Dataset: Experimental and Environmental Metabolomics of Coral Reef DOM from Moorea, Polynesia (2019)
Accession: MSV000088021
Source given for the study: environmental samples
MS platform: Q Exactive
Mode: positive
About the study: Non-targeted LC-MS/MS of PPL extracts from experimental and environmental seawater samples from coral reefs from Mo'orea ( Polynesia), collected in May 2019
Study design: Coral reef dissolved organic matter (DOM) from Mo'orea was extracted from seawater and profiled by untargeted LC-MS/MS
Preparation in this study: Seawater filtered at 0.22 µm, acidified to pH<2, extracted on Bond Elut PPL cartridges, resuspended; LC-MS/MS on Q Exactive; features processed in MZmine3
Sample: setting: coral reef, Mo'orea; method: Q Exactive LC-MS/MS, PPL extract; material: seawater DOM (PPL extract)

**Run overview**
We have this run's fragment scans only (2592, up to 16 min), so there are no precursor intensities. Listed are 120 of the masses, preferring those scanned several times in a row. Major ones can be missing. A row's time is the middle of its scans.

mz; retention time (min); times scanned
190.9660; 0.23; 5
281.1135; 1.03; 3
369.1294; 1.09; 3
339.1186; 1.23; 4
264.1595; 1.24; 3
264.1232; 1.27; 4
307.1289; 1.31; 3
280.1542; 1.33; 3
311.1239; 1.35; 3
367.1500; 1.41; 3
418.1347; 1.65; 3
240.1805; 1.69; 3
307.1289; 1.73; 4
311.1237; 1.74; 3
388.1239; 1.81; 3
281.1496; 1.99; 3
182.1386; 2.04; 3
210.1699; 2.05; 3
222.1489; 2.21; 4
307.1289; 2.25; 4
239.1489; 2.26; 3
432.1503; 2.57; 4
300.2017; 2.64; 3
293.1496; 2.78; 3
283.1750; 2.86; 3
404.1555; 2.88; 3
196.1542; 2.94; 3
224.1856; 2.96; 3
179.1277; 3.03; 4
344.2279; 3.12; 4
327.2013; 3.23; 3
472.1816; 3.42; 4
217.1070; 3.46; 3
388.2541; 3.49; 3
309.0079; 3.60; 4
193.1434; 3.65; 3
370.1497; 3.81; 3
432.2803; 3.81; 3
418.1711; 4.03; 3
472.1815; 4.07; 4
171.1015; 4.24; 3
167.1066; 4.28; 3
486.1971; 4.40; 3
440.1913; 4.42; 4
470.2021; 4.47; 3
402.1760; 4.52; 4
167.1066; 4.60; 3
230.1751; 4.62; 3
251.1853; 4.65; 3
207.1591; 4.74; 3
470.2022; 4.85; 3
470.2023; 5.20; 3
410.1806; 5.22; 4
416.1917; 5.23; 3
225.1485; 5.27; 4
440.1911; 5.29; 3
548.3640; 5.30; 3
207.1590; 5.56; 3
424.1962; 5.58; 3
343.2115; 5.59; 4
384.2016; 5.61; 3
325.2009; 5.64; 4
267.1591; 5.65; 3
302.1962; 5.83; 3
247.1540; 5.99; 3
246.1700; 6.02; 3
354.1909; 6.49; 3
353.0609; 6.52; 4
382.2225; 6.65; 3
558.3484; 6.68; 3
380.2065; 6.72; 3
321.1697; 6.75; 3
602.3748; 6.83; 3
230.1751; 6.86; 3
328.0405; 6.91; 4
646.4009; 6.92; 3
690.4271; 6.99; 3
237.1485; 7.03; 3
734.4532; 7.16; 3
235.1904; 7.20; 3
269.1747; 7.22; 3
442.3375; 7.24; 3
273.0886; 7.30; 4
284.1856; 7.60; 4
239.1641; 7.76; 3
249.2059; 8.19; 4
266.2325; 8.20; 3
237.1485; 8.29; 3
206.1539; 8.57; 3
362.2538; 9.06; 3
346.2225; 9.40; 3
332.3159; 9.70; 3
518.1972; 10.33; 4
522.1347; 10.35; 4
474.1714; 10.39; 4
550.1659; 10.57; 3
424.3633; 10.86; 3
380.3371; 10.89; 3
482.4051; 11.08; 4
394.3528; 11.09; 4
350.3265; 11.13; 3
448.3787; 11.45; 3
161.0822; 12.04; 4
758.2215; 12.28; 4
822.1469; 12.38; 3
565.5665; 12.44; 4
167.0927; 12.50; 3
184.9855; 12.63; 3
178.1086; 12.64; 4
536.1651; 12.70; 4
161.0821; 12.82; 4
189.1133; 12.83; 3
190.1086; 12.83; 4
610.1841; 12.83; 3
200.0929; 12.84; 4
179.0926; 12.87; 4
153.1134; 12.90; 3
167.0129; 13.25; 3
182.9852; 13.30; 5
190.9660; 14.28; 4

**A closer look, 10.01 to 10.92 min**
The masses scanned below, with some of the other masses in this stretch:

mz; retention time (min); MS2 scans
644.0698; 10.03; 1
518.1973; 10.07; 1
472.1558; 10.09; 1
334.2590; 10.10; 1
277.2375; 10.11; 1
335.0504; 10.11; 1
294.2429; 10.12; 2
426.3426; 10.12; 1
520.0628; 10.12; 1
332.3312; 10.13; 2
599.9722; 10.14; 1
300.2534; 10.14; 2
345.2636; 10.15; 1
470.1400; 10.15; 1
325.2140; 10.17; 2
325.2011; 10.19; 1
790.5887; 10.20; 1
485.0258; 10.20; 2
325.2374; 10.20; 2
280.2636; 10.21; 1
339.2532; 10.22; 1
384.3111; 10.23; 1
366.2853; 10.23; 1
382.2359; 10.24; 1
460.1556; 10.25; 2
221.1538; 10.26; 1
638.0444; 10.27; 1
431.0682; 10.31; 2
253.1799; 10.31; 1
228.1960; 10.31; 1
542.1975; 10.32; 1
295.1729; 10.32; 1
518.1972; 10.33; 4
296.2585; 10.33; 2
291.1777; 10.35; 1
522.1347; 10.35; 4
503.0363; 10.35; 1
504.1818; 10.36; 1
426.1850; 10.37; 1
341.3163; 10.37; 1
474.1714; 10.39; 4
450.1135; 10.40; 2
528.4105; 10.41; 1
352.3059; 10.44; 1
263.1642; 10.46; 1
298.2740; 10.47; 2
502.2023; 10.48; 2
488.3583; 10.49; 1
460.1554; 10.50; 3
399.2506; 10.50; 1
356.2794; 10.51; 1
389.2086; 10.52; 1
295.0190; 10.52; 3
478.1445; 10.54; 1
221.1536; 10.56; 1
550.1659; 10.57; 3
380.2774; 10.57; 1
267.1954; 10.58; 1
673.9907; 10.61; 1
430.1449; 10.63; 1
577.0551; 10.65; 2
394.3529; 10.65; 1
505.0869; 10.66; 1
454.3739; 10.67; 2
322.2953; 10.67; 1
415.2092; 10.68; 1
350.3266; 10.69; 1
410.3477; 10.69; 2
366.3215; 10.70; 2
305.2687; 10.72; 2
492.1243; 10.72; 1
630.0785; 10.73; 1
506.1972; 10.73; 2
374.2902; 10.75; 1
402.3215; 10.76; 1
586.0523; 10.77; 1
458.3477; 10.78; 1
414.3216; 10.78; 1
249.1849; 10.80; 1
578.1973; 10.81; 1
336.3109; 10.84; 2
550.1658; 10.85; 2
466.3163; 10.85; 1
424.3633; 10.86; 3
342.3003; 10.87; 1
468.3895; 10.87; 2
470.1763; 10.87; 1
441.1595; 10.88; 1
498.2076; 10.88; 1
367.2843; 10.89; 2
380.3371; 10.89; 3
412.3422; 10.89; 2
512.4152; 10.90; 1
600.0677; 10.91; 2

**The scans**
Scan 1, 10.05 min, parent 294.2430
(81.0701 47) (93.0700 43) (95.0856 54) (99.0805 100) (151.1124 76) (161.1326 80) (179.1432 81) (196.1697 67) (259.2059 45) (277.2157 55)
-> Ion formula C18H32NO2+; adduct and structure open.
Assigned peaks:
81.0701 C6H9+
93.0700 C7H9+
95.0856 C7H11+ (loss of C11H21NO2)
99.0805 C6H11O+ (loss of C12H21NO)
151.1124 C10H15O+ (loss of C8H17NO)
161.1326 C12H17+ (loss of C6H15NO2)
179.1432 C12H19O+ (loss of C6H13NO)
196.1697 C12H22NO+ (loss of C6H10O)
259.2059 C18H27O+ (loss of H2O + NH3)
277.2157 C18H29O2+ (loss of NH3)

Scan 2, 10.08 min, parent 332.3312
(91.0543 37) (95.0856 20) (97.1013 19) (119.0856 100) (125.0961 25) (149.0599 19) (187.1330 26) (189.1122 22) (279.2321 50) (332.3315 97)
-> Ion formula C23H42N+; adduct and structure open.
Assigned peaks:
91.0543 C7H7+
95.0856 C7H11+
97.1013 C7H13+
119.0856 C9H11+
332.3315 precursor

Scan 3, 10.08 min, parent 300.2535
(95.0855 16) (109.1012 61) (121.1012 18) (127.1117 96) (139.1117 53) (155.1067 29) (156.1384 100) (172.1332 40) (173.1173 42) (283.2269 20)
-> Ion formula C17H34NO3+; adduct and structure open.
Assigned peaks:
95.0855 C7H11+
109.1012 C8H13+ (loss of C9H21NO3)
121.1012 C9H13+
127.1117 C8H15O+ (loss of C9H19NO2)
139.1117 C9H15O+ (loss of C8H19NO2)
155.1067 C9H15O2+ (loss of C8H19NO)
156.1384 C9H18NO+ (loss of C8H16O2)
172.1332 C9H18NO2+ (loss of C8H16O)
173.1173 C9H17O3+ (loss of C8H17N)
283.2269 C17H31O3+ (loss of NH3)

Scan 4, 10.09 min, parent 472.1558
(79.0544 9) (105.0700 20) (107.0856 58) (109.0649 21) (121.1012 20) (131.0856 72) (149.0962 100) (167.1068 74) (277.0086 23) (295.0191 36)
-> Ranked ion formulas (unconfirmed): C19H26N3O11+ 0.65; C28H23FNO5+ 0.16. Top candidate: [M+H]+ of C19H25N3O11. Assuming C19H26N3O11+: fragments: 295.0191 C11H7N2O8+, 167.1068 C10H15O2+, 149.0962 C10H13O+, 131.0856 C10H11+, 121.1012 C9H13+, 109.0649 C7H9O+, 107.0856 C8H11+, 105.0700 C8H9+, 79.0544 C6H7+.

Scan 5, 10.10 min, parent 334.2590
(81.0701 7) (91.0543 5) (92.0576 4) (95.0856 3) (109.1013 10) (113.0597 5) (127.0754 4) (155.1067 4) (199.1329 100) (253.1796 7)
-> Ion C17H36NO5+, likely [M+NH4]+ of C17H32O5; structure open. Much of the strong signal is not assigned to this ion.

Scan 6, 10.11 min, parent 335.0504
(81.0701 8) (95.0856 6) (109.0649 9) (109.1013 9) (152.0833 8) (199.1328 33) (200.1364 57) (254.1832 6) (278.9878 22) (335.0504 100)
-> Losses from the precursor: C4H8 to 278.9878. Fragments with one fitting formula: 109.1013 C8H13+, 109.0649 C7H9O+, 95.0856 C7H11+, 81.0701 C6H9+.

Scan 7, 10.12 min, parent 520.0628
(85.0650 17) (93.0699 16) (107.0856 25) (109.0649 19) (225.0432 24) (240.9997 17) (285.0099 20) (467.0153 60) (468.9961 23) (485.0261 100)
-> Losses from the precursor: H2O + NH3 to 485.0261. Fragments with one fitting formula: 109.0649 C7H9O+, 107.0856 C8H11+, 93.0699 C7H9+, 85.0650 C5H9O+.

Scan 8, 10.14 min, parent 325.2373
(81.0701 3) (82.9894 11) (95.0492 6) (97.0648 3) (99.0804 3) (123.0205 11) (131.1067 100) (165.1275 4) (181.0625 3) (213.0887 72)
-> Ion C19H33O4+, likely [M+H]+ of C19H32O4; structure open. This scan alone may not settle the call.
Assigned peaks:
95.0492 C6H7O+
131.1067 C7H15O2+ (loss of C12H18O2)

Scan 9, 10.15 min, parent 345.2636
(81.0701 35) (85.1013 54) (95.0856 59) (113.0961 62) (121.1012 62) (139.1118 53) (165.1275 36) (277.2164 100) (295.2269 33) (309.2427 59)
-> A weak lead: FA 18:1;O3 methyl ester, C19H36O5, [M+H]+.
Assigned peaks:
81.0701 C6H9+
85.1013 C6H13+
95.0856 C7H11+
113.0961 C7H13O+
121.1012 C9H13+
139.1118 C9H15O+
165.1275 C11H17O+
277.2164 C18H29O2+
295.2269 C18H31O3+
309.2427 C19H33O3+ (loss of 2 H2O)

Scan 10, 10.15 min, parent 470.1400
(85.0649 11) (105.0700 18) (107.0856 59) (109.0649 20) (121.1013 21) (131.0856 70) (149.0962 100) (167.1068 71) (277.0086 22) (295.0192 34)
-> Fragments with one fitting formula: 167.1068 C10H15O2+, 149.0962 C10H13O+, 131.0856 C10H11+, 121.1013 C9H13+, 109.0649 C7H9O+, 107.0856 C8H11+, 105.0700 C8H9+, 85.0649 C5H9O+. Ranked ion formulas (unconfirmed): C28H21FNO5+ 0.49.

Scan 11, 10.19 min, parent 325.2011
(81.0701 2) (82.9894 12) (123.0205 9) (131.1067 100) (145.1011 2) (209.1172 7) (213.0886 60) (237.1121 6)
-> Ion C18H29O5+, likely [M+H]+ of C18H28O5; structure open. This scan alone may not settle the call.
Assigned peaks:
131.1067 C7H15O2+ (loss of C11H14O3)
209.1172 C12H17O3+ (loss of C6H12O2)
237.1121 C13H17O4+ (loss of C5H12O)

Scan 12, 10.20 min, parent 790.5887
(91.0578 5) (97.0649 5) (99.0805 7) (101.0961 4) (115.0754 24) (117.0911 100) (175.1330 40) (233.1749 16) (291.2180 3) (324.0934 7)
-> [M+NH4]+ of C39H80O14, probably CC(O)COC(C)COC(C)COC(C)COC(C)COC(C)COC(C)COC(C)COC(C)COC(C)COC(C)COC(C)COC(C)CO.
Possible structures for C39H80O14 [M+NH4]+ (probability):
CC(O)COC(C)COC(C)COC(C)COC(C)COC(C)COC(C)COC(C)COC(C)COC(C)COC(C)COC(C)COC(C)CO: 0.75
not listed: 0.25
Assigned peaks:
97.0649 C6H9O+
99.0805 C6H11O+
101.0961 C6H13O+
115.0754 C6H11O2+
117.0911 C6H13O2+
175.1330 C9H19O3+
233.1749 C12H25O4+

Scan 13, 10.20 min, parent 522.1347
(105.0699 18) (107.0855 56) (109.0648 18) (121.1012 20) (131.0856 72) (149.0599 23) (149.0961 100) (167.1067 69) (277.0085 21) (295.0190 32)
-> Fragments with one fitting formula: 167.1067 C10H15O2+, 149.0961 C10H13O+, 131.0856 C10H11+, 121.1012 C9H13+, 109.0648 C7H9O+, 107.0855 C8H11+, 105.0699 C8H9+. Ranked ion formulas (unconfirmed): C18H30NNaO13P+ 0.18.

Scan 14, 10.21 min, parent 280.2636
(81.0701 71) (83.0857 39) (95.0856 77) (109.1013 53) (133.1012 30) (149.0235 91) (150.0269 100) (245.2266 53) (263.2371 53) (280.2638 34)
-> Ion formula C18H34NO+; adduct and structure open. Likely class: Fatty Acyls.
Assigned peaks:
81.0701 C6H9+ (loss of C12H25NO)
83.0857 C6H11+ (loss of C12H23NO)
95.0856 C7H11+ (loss of C11H23NO)
109.1013 C8H13+ (loss of C10H21NO)
133.1012 C10H13+
245.2266 C18H29+ (loss of H2O + NH3)
263.2371 C18H31O+ (loss of NH3)
280.2638 precursor

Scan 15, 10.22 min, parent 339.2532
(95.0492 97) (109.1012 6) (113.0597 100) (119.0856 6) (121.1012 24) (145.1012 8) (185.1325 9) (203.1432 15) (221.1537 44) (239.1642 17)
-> Ion C20H35O4+, likely [M+H]+ of C20H34O4; structure open.
Assigned peaks:
95.0492 C6H7O+
109.1012 C8H13+
113.0597 C6H9O2+
119.0856 C9H11+
121.1012 C9H13+
145.1012 C11H13+
185.1325 C14H17+
221.1537 C14H21O2+ (loss of C6H14O2)
239.1642 C14H23O3+ (loss of C6H12O)

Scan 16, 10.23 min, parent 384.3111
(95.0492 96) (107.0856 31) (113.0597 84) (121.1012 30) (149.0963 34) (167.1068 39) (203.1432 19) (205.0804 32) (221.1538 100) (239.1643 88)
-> Best ion formula, uncertain: C22H42NO4+. Another ion of the same compound would help confirm this.
Assigned peaks:
95.0492 C6H7O+
107.0856 C8H11+
113.0597 C6H9O2+
121.1012 C9H13+
149.0963 C10H13O+
167.1068 C10H15O2+
203.1432 C14H19O+
239.1643 C14H23O3+ (loss of C8H19NO)

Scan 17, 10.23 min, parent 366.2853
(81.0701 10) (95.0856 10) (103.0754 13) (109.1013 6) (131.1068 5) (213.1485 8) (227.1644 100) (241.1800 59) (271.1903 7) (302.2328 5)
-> Best ion formula, uncertain: C18H40NO6+. This scan alone may not settle the call. Much of the strong signal is not assigned to this ion.

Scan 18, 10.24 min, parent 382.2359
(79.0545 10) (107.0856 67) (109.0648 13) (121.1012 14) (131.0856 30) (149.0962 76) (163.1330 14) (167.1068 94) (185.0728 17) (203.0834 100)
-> Fragments with one fitting formula: 167.1068 C10H15O2+, 163.1330 C8H19O3+, 149.0962 C10H13O+, 131.0856 C10H11+, 121.1012 C9H13+, 109.0648 C7H9O+, 107.0856 C8H11+, 79.0545 C6H7+.

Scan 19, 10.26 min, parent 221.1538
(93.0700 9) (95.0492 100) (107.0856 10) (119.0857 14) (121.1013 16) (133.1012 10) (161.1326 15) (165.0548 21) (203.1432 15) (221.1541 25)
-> Ion formula C14H21O2+; adduct and structure open.
Assigned peaks:
93.0700 C7H9+ (loss of C7H12O2)
95.0492 C6H7O+ (loss of C8H14O)
107.0856 C8H11+ (loss of C6H10O2)
119.0857 C9H11+ (loss of C5H10O2)
121.1013 C9H13+ (loss of C5H8O2)
133.1012 C10H13+ (loss of C4H8O2)
161.1326 C12H17+ (loss of C2H4O2)
203.1432 C14H19O+ (loss of H2O)
221.1541 precursor

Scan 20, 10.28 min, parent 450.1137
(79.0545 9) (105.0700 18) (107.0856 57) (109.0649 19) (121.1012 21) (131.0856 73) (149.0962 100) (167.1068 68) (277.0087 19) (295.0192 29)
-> Fragments with one fitting formula: 167.1068 C10H15O2+, 149.0962 C10H13O+, 131.0856 C10H11+, 121.1012 C9H13+, 109.0649 C7H9O+, 107.0856 C8H11+, 105.0700 C8H9+, 79.0545 C6H7+. Ranked ion formulas (unconfirmed): C19H20N3O10+ 0.28; C15H26NNaO11P+ 0.17.

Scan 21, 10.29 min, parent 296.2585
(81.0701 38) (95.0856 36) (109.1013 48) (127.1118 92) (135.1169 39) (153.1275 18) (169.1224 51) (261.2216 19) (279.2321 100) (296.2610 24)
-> Ion formula C18H34NO2+; adduct and structure open.
Assigned peaks:
81.0701 C6H9+
95.0856 C7H11+
109.1013 C8H13+ (loss of C10H21NO2)
127.1118 C8H15O+ (loss of C10H19NO)
135.1169 C10H15+ (loss of C8H19NO2)
153.1275 C10H17O+ (loss of C8H17NO)
169.1224 C10H17O2+ (loss of C8H17N)
261.2216 C18H29O+ (loss of H2O + NH3)
279.2321 C18H31O2+ (loss of NH3)
296.2610 precursor

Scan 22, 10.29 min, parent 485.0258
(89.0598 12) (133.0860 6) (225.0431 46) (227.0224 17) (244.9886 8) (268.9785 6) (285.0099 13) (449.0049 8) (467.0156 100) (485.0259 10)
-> Losses from the precursor: H2O to 467.0156. Fragments with one fitting formula: 133.0860 C6H13O3+, 89.0598 C4H9O2+.

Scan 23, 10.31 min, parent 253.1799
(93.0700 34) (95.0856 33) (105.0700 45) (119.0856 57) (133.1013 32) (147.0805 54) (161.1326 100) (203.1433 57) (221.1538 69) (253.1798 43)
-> Ion C15H25O3+, likely [M+H]+ of C15H24O3; structure open.
Assigned peaks:
93.0700 C7H9+ (loss of C8H16O3)
95.0856 C7H11+ (loss of C8H14O3)
105.0700 C8H9+ (loss of C7H16O3)
119.0856 C9H11+ (loss of C6H14O3)
133.1013 C10H13+ (loss of C5H12O3)
161.1326 C12H17+ (loss of C3H8O3)
203.1433 C14H19O+
221.1538 C14H21O2+ (loss of CH4O)
253.1798 precursor

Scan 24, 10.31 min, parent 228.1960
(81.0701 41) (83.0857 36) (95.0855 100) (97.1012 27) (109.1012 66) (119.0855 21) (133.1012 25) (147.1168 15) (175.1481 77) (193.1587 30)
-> Ion formula C13H26NO2+; adduct and structure open.
Assigned peaks:
81.0701 C6H9+ (loss of C7H17NO2)
83.0857 C6H11+ (loss of C7H15NO2)
95.0855 C7H11+ (loss of C6H15NO2)
97.1012 C7H13+ (loss of C6H13NO2)
109.1012 C8H13+ (loss of C5H13NO2)
119.0855 C9H11+
133.1012 C10H13+
147.1168 C11H15+
175.1481 C13H19+ (loss of 2 H2O + NH3)
193.1587 C13H21O+ (loss of H2O + NH3)

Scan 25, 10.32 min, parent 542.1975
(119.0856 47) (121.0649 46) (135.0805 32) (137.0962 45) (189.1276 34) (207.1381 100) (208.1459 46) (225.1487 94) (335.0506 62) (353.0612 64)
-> Fragments with one fitting formula: 137.0962 C9H13O+, 135.0805 C9H11O+, 121.0649 C8H9O+, 119.0856 C9H11+. Ranked ion formulas (unconfirmed): C19H38NNaO13P+ 0.11.

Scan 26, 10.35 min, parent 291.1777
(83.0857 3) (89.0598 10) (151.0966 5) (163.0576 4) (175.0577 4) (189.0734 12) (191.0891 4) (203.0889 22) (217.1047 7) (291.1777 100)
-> Best ion formula, uncertain: C18H27OS+.
Assigned peaks:
83.0857 C6H11+
163.0576 C10H11S+ (loss of C8H16O)
175.0577 C11H11S+ (loss of C7H16O)
189.0734 C12H13S+ (loss of C6H14O)
191.0891 C12H15S+ (loss of C6H12O)
203.0889 C13H15S+ (loss of C5H12O)
217.1047 C14H17S+ (loss of C4H10O)
291.1777 precursor

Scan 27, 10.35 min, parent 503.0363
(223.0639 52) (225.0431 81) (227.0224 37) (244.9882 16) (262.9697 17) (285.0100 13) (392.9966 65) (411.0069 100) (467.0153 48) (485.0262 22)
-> Losses from the precursor: H2O to 485.0262, 2 H2O to 467.0153.

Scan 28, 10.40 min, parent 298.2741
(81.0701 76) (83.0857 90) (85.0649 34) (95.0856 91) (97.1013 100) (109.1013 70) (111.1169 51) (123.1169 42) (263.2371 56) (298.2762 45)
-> Ion formula C18H36NO2+; adduct and structure open.
Assigned peaks:
81.0701 C6H9+
83.0857 C6H11+
85.0649 C5H9O+
95.0856 C7H11+
97.1013 C7H13+
109.1013 C8H13+ (loss of C10H23NO2)
111.1169 C8H15+ (loss of C10H21NO2)
123.1169 C9H15+ (loss of C9H21NO2)
263.2371 C18H31O+ (loss of H2O + NH3)
298.2762 precursor

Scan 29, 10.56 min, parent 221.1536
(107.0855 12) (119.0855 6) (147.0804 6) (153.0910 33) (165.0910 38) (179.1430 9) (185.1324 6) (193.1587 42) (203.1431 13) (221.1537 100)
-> Ion formula C14H21O2+; adduct and structure open.
Assigned peaks:
107.0855 C8H11+ (loss of C6H10O2)
119.0855 C9H11+ (loss of C5H10O2)
147.0804 C10H11O+ (loss of C4H10O)
153.0910 C9H13O2+ (loss of C5H8)
165.0910 C10H13O2+ (loss of C4H8)
179.1430 C12H19O+ (loss of C2H2O)
185.1324 C14H17+ (loss of 2 H2O)
193.1587 C13H21O+ (loss of CO)
203.1431 C14H19O+ (loss of H2O)
221.1537 precursor

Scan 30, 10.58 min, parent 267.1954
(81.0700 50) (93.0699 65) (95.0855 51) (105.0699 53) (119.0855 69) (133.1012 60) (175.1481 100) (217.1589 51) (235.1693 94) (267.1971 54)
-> Ion formula C16H27O3+; adduct and structure open.
Assigned peaks:
81.0700 C6H9+ (loss of C10H18O3)
93.0699 C7H9+ (loss of C9H18O3)
95.0855 C7H11+ (loss of C9H16O3)
105.0699 C8H9+ (loss of C8H18O3)
119.0855 C9H11+ (loss of C7H16O3)
133.1012 C10H13+ (loss of C6H14O3)
175.1481 C13H19+ (loss of C3H8O3)
217.1589 C15H21O+
235.1693 C15H23O2+ (loss of CH4O)
267.1971 precursor

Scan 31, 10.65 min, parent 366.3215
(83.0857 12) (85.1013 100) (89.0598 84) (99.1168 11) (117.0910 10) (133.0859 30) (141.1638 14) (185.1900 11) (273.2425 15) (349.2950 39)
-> Ion C19H44NO5+, likely [M+NH4]+ of C19H40O5; structure open.
Assigned peaks:
83.0857 C6H11+
85.1013 C6H13+
99.1168 C7H15+
117.0910 C6H13O2+
141.1638 C10H21+
185.1900 C12H25O+
273.2425 C16H33O3+
349.2950 C19H41O5+ (loss of NH3)

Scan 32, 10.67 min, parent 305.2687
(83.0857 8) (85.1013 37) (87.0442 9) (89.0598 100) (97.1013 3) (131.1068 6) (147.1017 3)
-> Ion C17H37O4+, likely [M+H]+ of C17H36O4; structure open. Likely class: Organooxygen compounds.
Possible structures for C17H36O4 [M+H]+ (probability):
CCCCCCCCCCOCCOCCOCC(C)O (in silico): 0.17
CCCCCCCCCCOCCOCCOCCCO (in silico): 0.03
not listed: 0.80
Assigned peaks:
83.0857 C6H11+
85.1013 C6H13+
87.0442 C4H7O2+
131.1068 C7H15O2+ (loss of C10H22O2)

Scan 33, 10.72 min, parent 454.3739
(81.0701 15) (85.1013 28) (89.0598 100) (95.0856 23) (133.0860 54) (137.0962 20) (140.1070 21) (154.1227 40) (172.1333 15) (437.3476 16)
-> Ion formula C23H52NO7+; adduct and structure open.
Assigned peaks:
81.0701 C6H9+
85.1013 C6H13+
89.0598 C4H9O2+
95.0856 C7H11+
133.0860 C6H13O3+
137.0962 C9H13O+
154.1227 C9H16NO+
172.1333 C9H18NO2+
437.3476 C23H49O7+ (loss of NH3)

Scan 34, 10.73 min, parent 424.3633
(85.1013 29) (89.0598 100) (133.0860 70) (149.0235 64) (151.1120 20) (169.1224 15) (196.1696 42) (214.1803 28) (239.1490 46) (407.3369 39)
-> Ion formula C22H50NO6+; adduct and structure open. Likely class: Organooxygen compounds.
Assigned peaks:
85.1013 C6H13+
151.1120 C10H15O+
169.1224 C10H17O2+
196.1696 C12H22NO+
214.1803 C12H24NO2+
239.1490 C10H23O6+ (loss of C12H27N)
407.3369 C22H47O6+ (loss of NH3)

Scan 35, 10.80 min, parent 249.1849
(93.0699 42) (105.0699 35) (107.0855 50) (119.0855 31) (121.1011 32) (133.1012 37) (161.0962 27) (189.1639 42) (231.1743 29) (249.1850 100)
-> Ion formula C16H25O2+; adduct and structure open.
Assigned peaks:
93.0699 C7H9+ (loss of C9H16O2)
105.0699 C8H9+ (loss of C8H16O2)
107.0855 C8H11+ (loss of C8H14O2)
119.0855 C9H11+ (loss of C7H14O2)
121.1011 C9H13+ (loss of C7H12O2)
133.1012 C10H13+ (loss of C6H12O2)
161.0962 C11H13O+ (loss of C5H12O)
189.1639 C14H21+ (loss of C2H4O2)
231.1743 C16H23O+ (loss of H2O)
249.1850 precursor

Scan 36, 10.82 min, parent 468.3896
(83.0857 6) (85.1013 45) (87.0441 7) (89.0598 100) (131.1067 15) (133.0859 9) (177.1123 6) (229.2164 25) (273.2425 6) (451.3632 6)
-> Ion C24H54NO7+, likely [M+NH4]+ of C24H50O7; structure open. Likely class: Organooxygen compounds.
Assigned peaks:
83.0857 C6H11+
85.1013 C6H13+
87.0441 C4H7O2+
131.1067 C7H15O2+
229.2164 C14H29O2+
451.3632 C24H51O7+ (loss of NH3)

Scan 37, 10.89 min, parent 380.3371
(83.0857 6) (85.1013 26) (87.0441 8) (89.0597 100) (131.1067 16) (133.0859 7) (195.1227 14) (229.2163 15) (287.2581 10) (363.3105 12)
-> [M+NH4]+ of C20H42O5: 3,6,9,12-Tetraoxatetracosan-1-ol, CCCCCCCCCCCCOCCOCCOCCOCCO, or an isomer much like it. Likely class: Organooxygen compounds.
Possible structures for C20H42O5 [M+NH4]+ (probability):
3,6,9,12-Tetraoxatetracosan-1-ol, CCCCCCCCCCCCOCCOCCOCCOCCO: 0.33
CCCCCCCCCCOCCOCCOCC(C)OCC(C)O (in silico): 0.07
not listed: 0.60
Assigned peaks:
83.0857 C6H11+
85.1013 C6H13+
87.0441 C4H7O2+
131.1067 C7H15O2+
195.1227 C8H19O5+ (loss of C12H27N)
287.2581 C17H35O3+
363.3105 C20H43O5+ (loss of NH3)

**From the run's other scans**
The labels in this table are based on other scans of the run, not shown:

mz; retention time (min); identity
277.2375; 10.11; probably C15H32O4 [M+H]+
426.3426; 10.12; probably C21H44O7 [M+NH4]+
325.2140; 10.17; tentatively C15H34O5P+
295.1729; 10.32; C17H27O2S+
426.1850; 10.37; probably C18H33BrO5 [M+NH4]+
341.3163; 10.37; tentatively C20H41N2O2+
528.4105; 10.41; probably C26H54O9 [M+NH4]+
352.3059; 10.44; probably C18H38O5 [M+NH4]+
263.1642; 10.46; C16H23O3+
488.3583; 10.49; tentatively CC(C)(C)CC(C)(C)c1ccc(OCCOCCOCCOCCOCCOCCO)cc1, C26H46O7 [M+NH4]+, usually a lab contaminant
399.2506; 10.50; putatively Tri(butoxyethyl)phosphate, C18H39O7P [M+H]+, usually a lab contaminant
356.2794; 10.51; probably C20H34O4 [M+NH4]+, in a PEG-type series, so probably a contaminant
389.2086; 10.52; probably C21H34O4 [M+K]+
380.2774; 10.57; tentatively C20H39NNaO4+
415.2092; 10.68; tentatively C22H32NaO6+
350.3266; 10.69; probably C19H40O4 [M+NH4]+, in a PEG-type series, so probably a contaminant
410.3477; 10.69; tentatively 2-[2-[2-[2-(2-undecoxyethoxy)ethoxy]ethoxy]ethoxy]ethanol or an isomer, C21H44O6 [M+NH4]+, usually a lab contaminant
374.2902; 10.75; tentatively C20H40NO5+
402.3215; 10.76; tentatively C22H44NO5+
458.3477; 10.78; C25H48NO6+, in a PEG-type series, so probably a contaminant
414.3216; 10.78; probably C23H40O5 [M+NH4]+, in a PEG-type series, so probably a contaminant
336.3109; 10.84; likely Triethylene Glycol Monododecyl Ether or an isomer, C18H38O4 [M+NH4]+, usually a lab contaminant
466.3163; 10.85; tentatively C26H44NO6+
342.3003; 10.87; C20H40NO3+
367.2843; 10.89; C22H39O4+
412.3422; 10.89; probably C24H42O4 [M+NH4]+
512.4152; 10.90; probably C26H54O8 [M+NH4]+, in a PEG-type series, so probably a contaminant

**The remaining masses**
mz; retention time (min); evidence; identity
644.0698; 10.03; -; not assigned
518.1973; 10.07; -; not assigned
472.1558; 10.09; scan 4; not assigned
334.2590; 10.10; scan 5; probably C17H32O5 [M+NH4]+ (the spectrum may be mixed)
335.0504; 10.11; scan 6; not assigned
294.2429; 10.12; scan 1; C18H32NO2+
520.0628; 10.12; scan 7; not assigned
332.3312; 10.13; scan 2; C23H42N+
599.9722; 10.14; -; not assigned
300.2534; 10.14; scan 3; C17H34NO3+
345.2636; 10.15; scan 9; tentatively FA 18:1;O3 methyl ester, C19H36O5 [M+H]+
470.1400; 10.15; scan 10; not assigned
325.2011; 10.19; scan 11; probably C18H28O5 [M+H]+
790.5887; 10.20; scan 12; likely CC(O)COC(C)COC(C)COC(C)COC(C)COC(C)COC(C)COC(C)COC(C)COC(C)COC(C)COC(C)COC(C)CO, C39H80O14 [M+NH4]+, usually a lab contaminant
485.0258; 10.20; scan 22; not assigned
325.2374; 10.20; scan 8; probably C19H32O4 [M+H]+
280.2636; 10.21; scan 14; C18H34NO+
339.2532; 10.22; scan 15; probably C20H34O4 [M+H]+
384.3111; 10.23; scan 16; tentatively C22H42NO4+
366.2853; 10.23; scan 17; tentatively C18H40NO6+ (the spectrum may be mixed)
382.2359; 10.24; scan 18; not assigned
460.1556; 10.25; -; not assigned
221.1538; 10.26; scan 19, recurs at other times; C14H21O2+ (perhaps background, or a peak's tail)
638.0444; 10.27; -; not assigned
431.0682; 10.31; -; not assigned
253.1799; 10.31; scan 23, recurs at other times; probably C15H24O3 [M+H]+ (perhaps background, or a peak's tail)
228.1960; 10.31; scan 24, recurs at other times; C13H26NO2+ (perhaps background, or a peak's tail)
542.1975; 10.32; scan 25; not assigned
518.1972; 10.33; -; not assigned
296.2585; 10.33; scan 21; C18H34NO2+
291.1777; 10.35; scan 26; tentatively C18H27OS+
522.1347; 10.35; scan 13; not assigned
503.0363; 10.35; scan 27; not assigned
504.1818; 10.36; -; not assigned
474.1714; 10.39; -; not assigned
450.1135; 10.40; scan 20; not assigned
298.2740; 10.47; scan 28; C18H36NO2+
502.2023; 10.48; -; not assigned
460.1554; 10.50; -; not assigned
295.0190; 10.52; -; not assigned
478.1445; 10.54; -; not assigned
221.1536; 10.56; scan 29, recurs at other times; C14H21O2+ (perhaps background, or a peak's tail)
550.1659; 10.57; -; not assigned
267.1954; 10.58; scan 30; C16H27O3+
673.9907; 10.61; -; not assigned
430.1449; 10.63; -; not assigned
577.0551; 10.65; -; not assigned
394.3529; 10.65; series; likely an ethoxylated polymer, in a series with steps of C2H4O
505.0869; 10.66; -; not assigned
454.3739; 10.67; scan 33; C23H52NO7+, in a PEG-type series, so probably a contaminant
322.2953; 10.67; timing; probably [M+NH4]+ of the molecule that gives 305.2687 (C17H36O4)
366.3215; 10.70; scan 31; probably C19H40O5 [M+NH4]+, in a PEG-type series, so probably a contaminant
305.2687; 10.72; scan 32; probably C17H36O4 [M+H]+
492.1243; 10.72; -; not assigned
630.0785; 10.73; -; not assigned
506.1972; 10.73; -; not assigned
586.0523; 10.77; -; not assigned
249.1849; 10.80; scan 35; C16H25O2+
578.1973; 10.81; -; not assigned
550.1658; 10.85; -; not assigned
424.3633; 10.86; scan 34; C22H50NO6+, in a PEG-type series, so probably a contaminant
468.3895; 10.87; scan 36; probably C24H50O7 [M+NH4]+, in a PEG-type series, so probably a contaminant
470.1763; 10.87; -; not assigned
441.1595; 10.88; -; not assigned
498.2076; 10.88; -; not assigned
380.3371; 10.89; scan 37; 3,6,9,12-Tetraoxatetracosan-1-ol or an isomer, C20H42O5 [M+NH4]+, usually a lab contaminant
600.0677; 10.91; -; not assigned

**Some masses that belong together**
- At 10.72 min, 2 masses probably come from one molecule, C17H36O4: 305.2687 [M+H]+ and 322.2953 [M+NH4]+.